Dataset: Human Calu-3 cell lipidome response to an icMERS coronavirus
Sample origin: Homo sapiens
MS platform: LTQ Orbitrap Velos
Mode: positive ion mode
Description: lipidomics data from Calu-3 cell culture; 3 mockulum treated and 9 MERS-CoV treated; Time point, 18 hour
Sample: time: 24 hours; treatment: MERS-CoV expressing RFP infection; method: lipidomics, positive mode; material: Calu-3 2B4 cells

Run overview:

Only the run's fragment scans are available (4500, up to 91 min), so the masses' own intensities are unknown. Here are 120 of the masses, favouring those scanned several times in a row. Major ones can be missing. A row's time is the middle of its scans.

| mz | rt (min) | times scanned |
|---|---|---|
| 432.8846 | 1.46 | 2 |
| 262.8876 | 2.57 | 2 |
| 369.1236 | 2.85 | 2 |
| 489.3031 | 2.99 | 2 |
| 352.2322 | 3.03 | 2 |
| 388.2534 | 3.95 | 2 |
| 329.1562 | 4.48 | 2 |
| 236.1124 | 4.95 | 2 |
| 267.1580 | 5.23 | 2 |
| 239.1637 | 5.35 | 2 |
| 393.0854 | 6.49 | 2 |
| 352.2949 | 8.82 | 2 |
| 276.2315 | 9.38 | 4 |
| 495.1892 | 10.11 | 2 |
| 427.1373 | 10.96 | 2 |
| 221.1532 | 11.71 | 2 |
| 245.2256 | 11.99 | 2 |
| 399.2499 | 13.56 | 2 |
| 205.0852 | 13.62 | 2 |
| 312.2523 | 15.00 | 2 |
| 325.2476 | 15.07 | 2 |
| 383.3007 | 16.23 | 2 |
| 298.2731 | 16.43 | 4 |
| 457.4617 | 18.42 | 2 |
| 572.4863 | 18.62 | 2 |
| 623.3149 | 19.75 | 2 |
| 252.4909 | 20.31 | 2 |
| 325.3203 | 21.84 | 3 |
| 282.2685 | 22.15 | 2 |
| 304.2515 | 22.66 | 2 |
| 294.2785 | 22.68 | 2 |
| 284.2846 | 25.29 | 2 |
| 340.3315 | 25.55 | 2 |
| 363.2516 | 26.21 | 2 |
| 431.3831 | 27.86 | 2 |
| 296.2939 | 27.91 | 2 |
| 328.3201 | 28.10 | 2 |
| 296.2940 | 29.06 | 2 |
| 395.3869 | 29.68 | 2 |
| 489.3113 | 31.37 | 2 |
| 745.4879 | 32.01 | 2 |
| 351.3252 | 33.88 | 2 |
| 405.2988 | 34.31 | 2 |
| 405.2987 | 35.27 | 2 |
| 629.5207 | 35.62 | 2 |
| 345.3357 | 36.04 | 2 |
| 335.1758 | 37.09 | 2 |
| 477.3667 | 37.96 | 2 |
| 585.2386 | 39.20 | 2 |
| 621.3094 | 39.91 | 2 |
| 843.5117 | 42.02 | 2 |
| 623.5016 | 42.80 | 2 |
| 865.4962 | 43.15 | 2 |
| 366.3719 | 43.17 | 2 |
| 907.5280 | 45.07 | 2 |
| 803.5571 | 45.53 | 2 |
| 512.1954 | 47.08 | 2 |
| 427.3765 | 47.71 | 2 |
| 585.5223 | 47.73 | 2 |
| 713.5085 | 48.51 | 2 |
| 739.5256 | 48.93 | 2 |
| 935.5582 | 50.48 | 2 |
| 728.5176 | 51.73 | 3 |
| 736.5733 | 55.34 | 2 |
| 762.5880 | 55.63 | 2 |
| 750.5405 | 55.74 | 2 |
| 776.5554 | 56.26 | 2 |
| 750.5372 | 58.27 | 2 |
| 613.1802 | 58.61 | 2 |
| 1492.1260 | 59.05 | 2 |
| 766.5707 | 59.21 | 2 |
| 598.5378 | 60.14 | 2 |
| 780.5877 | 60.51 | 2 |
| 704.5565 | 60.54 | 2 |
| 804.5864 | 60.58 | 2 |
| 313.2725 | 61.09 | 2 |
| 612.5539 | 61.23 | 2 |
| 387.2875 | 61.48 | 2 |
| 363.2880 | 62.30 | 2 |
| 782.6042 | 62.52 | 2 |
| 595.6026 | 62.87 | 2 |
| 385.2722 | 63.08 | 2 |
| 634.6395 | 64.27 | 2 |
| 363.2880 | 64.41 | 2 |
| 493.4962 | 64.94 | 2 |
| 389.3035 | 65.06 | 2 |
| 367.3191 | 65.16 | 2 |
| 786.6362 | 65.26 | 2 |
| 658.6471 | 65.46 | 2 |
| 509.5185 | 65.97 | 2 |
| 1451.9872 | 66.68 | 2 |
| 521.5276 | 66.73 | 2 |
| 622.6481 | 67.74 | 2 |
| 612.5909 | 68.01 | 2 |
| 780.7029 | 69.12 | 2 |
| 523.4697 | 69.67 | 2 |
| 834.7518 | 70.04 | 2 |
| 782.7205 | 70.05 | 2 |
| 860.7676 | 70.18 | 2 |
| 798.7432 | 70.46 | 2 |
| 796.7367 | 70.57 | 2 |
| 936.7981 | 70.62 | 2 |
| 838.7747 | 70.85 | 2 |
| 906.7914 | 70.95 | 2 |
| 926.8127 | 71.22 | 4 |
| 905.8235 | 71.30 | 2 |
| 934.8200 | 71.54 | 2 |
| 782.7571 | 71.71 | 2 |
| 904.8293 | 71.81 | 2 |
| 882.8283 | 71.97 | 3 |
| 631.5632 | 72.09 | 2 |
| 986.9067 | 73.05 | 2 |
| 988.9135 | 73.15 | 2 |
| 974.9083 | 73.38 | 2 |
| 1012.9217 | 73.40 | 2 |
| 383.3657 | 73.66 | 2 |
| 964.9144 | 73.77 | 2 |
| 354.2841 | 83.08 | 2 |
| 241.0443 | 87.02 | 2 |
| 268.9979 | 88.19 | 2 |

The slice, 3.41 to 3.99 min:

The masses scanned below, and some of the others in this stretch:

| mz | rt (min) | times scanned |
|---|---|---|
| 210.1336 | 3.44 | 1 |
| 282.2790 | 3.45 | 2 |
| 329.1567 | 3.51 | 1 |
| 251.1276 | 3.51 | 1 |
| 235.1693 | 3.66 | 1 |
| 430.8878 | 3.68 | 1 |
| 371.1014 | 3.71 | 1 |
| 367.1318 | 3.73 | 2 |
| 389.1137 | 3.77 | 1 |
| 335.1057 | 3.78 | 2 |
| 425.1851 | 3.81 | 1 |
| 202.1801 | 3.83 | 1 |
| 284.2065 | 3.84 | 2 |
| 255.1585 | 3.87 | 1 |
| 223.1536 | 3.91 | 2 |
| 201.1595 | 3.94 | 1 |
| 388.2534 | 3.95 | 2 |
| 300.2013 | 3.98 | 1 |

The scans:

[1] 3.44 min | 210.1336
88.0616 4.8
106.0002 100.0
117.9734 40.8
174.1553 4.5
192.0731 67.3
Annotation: Ion formula probably C8H20NO5+. This scan alone may not settle the call. Some main peaks are unassigned, so the spectrum may be mixed.

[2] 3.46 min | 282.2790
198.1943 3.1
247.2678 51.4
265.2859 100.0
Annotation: Composition C18H36NO+; not identified further. This scan alone may not settle the call. Some main peaks are unassigned, so the spectrum may be mixed.

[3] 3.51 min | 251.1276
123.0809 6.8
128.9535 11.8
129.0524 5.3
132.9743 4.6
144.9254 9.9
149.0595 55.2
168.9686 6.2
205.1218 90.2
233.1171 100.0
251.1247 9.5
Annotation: C14H19O4+; most likely C14H18O4 as [M+H]+. No structure assigned. Class: Organooxygen compounds.
Assigned peaks:
  123.0809 C8H11O+
  149.0595 C9H9O2+
  205.1218 C13H17O2+ loss of CH2O2
  233.1171 C14H17O3+ loss of H2O
  251.1247 C14H19O4+ precursor
Chance of each structure for C14H18O4 [M+H]+:
  5-(4-ethoxyphenyl)-3-methyl-5-oxopentanoic acid, CCOc1ccc(C(=O)CC(C)CC(=O)O)cc1 0.22
  6-(4-ethoxyphenyl)-6-oxohexanoic acid, CCOc1ccc(C(=O)CCCCC(=O)O)cc1 0.17
  none of these 0.61

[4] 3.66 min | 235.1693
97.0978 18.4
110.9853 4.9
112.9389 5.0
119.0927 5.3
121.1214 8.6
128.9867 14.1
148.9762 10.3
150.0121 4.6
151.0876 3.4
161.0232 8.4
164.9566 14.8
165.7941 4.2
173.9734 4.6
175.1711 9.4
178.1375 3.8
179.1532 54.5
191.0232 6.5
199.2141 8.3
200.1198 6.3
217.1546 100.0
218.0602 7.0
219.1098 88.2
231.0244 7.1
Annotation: Ion formula probably C15H23O2+. This scan alone may not settle the call. Some main peaks are unassigned, so the spectrum may be mixed.

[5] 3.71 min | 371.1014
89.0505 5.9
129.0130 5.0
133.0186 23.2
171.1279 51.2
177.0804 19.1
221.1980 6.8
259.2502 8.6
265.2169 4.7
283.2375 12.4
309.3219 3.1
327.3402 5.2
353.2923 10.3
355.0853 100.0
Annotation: Reads as siloxane background ion. This scan alone may not settle the call.

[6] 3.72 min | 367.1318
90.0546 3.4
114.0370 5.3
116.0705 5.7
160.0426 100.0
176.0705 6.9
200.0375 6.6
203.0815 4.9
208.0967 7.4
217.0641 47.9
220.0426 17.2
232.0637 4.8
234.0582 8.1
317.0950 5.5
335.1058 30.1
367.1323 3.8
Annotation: [M+H]+ of C17H22N2O5S, probably COC(=O)C(NC(=O)Cc1ccccc1)C1NC(C(=O)O)C(C)(C)S1. Class: Carboxylic acids and derivatives.
Assigned peaks:
  114.0370 C5H8NS+
  116.0705 C5H10NO2+
  160.0426 C6H10NO2S+ from *C1NC(C(=O)O)C(C)(C)S1
  176.0705 C10H10NO2+
  200.0375 C8H10NO3S+
  203.0815 C11H11N2O2+
  208.0967 C11H14NO3+ from *C(NC(=O)Cc1ccccc1)C(=O)OC
  220.0426 C11H10NO2S+
  232.0637 C9H14NO4S+ from *C(C(=O)OC)C1NC(C(=O)O)C(C)(C)S1
  234.0582 C12H12NO2S+
  317.0950 C16H17N2O3S+
  335.1058 C16H19N2O4S+ loss of CH4O
  367.1323 C17H23N2O5S+ precursor
Chance of each structure for C17H22N2O5S [M+H]+:
  COC(=O)C(NC(=O)Cc1ccccc1)C1NC(C(=O)O)C(C)(C)S1 0.72
  none of these 0.28

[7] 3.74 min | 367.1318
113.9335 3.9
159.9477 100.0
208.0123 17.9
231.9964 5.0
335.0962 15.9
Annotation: Composition C17H23N2O5S+; not identified further. This scan alone may not settle the call.

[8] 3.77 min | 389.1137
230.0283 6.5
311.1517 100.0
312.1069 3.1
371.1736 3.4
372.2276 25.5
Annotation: Appears at about the same time as scan 6, and the two masses fit one molecule, C17H22N2O5S, as [M+H]+ there and [M+Na]+ here. The ion is then C17H22N2NaO5S+.

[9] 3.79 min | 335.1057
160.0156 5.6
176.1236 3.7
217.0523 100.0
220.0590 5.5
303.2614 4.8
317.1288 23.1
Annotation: [M+H]+ of C16H18N2O4S; probably Penicillin G, CC1(C)SC2C(NC(=O)Cc3ccccc3)C(=O)N2C1C(=O)O or a near isomer. This scan alone may not settle the call.
Assigned peaks:
  217.0523 C9H13O4S+
  220.0590 C11H10NO4+

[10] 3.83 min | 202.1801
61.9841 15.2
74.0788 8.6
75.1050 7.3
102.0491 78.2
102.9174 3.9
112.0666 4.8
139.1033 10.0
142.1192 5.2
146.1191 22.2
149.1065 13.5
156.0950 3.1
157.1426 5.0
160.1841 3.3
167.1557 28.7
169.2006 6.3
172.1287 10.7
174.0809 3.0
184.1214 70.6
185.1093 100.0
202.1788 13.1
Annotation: Ion formula probably C11H24NO2+. This scan alone may not settle the call. Some main peaks are unassigned, so the spectrum may be mixed.

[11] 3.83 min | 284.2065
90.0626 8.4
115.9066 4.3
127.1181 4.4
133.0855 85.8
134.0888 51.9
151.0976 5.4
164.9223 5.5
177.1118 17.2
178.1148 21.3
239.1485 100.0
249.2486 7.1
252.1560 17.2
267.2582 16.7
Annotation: Neutral losses: C2H7N to 239.1485. Small ions: 151.0976 C7H11N4+. Formula: undetermined. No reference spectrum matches.

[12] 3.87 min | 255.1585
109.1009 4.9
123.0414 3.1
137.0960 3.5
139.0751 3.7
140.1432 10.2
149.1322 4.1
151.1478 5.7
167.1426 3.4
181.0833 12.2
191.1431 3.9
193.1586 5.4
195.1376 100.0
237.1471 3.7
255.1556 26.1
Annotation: C14H23O4+; most likely C14H22O4 as [M+H]+. No structure assigned.
Assigned peaks:
  109.1009 C8H13+
  149.1322 C11H17+
  151.1478 C11H19+
  193.1586 C13H21O+ loss of CH2O3
  195.1376 C12H19O2+ loss of C2H4O2
  255.1556 C14H23O4+ precursor

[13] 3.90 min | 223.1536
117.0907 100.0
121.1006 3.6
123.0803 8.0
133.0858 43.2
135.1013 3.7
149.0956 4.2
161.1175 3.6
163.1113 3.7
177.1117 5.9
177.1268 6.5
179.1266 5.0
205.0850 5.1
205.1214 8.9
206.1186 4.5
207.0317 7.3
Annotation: [M+H]+ of C10H22O5; best candidate, uncertain: 3,6,9,12-Tetraoxatetradecan-1-ol, CCOCCOCCOCCOCCO. Class: Organooxygen compounds.
Assigned peaks:
  117.0907 C6H13O2+
  123.0803 C8H11O+
  133.0858 C6H13O3+ loss of C4H10O2
  177.1117 C8H17O4+ loss of C2H6O
  179.1266 C8H19O4+ loss of C2H4O
Chance of each structure for C10H22O5 [M+H]+:
  3,6,9,12-Tetraoxatetradecan-1-ol, CCOCCOCCOCCOCCO 0.68
  none of these 0.32

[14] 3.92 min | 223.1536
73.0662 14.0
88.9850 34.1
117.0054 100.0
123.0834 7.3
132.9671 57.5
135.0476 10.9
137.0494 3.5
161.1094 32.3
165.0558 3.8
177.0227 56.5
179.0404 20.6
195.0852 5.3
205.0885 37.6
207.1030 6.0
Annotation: Composition C10H23O5+; not identified further. This scan alone may not settle the call. Some main peaks are unassigned, so the spectrum may be mixed.

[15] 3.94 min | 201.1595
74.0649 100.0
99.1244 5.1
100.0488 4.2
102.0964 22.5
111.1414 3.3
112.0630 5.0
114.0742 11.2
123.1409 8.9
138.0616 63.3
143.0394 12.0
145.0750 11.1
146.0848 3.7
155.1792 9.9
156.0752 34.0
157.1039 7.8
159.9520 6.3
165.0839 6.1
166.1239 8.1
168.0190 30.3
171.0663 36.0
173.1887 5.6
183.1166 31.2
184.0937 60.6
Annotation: Formula: undetermined. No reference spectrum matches.

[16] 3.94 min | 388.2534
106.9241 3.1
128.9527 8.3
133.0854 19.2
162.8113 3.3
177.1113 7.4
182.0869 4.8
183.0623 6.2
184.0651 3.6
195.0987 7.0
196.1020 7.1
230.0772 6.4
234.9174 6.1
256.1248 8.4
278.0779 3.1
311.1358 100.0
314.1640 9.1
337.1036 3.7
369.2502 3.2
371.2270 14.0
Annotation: Ion formula probably C16H38NO9+. This scan alone may not settle the call. Some main peaks are unassigned, so the spectrum may be mixed.

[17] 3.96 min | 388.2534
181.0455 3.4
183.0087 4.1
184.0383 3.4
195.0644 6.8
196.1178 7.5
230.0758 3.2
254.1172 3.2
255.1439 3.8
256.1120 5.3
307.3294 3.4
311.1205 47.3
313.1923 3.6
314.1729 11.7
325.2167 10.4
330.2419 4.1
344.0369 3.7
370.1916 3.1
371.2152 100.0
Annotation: Composition C16H38NO9+; not identified further. This scan alone may not settle the call.

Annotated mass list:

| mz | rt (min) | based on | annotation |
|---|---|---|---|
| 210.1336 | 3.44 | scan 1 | tentatively C8H20NO5+ (the spectrum may be mixed) |
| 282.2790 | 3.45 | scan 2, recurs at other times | probably C18H36NO+ (the spectrum may be mixed) (perhaps background, or a peak's tail) |
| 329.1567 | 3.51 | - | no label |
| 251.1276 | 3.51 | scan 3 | probably C14H18O4 [M+H]+ |
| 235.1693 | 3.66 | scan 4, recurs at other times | tentatively C15H23O2+ (the spectrum may be mixed) (perhaps background, or a peak's tail) |
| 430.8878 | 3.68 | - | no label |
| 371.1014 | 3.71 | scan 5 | probably a siloxane background ion |
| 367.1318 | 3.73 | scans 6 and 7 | likely COC(=O)C(NC(=O)Cc1ccccc1)C1NC(C(=O)O)C(C)(C)S1, C17H22N2O5S [M+H]+ |
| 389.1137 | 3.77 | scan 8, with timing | probably [M+Na]+ of the molecule that gives 367.1318 (C17H22N2O5S) |
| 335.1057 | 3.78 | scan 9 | likely Penicillin G or an isomer, C16H18N2O4S [M+H]+ |
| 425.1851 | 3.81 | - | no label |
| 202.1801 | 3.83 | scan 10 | tentatively C11H24NO2+ (the spectrum may be mixed) |
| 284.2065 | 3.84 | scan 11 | no label |
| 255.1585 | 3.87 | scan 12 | probably C14H22O4 [M+H]+ |
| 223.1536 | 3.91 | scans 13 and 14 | tentatively 3,6,9,12-Tetraoxatetradecan-1-ol, C10H22O5 [M+H]+, usually a lab contaminant |
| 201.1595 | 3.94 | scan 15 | no label |
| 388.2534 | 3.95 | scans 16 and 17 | tentatively C16H38NO9+ (the spectrum may be mixed) |
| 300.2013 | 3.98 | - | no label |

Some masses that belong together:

- At 3.73 min, 2 masses probably come from one molecule, likely COC(=O)C(NC(=O)Cc1ccccc1)C1NC(C(=O)O)C(C)(C)S1 (C17H22N2O5S): 367.1318 [M+H]+ and 389.1137 [M+Na]+.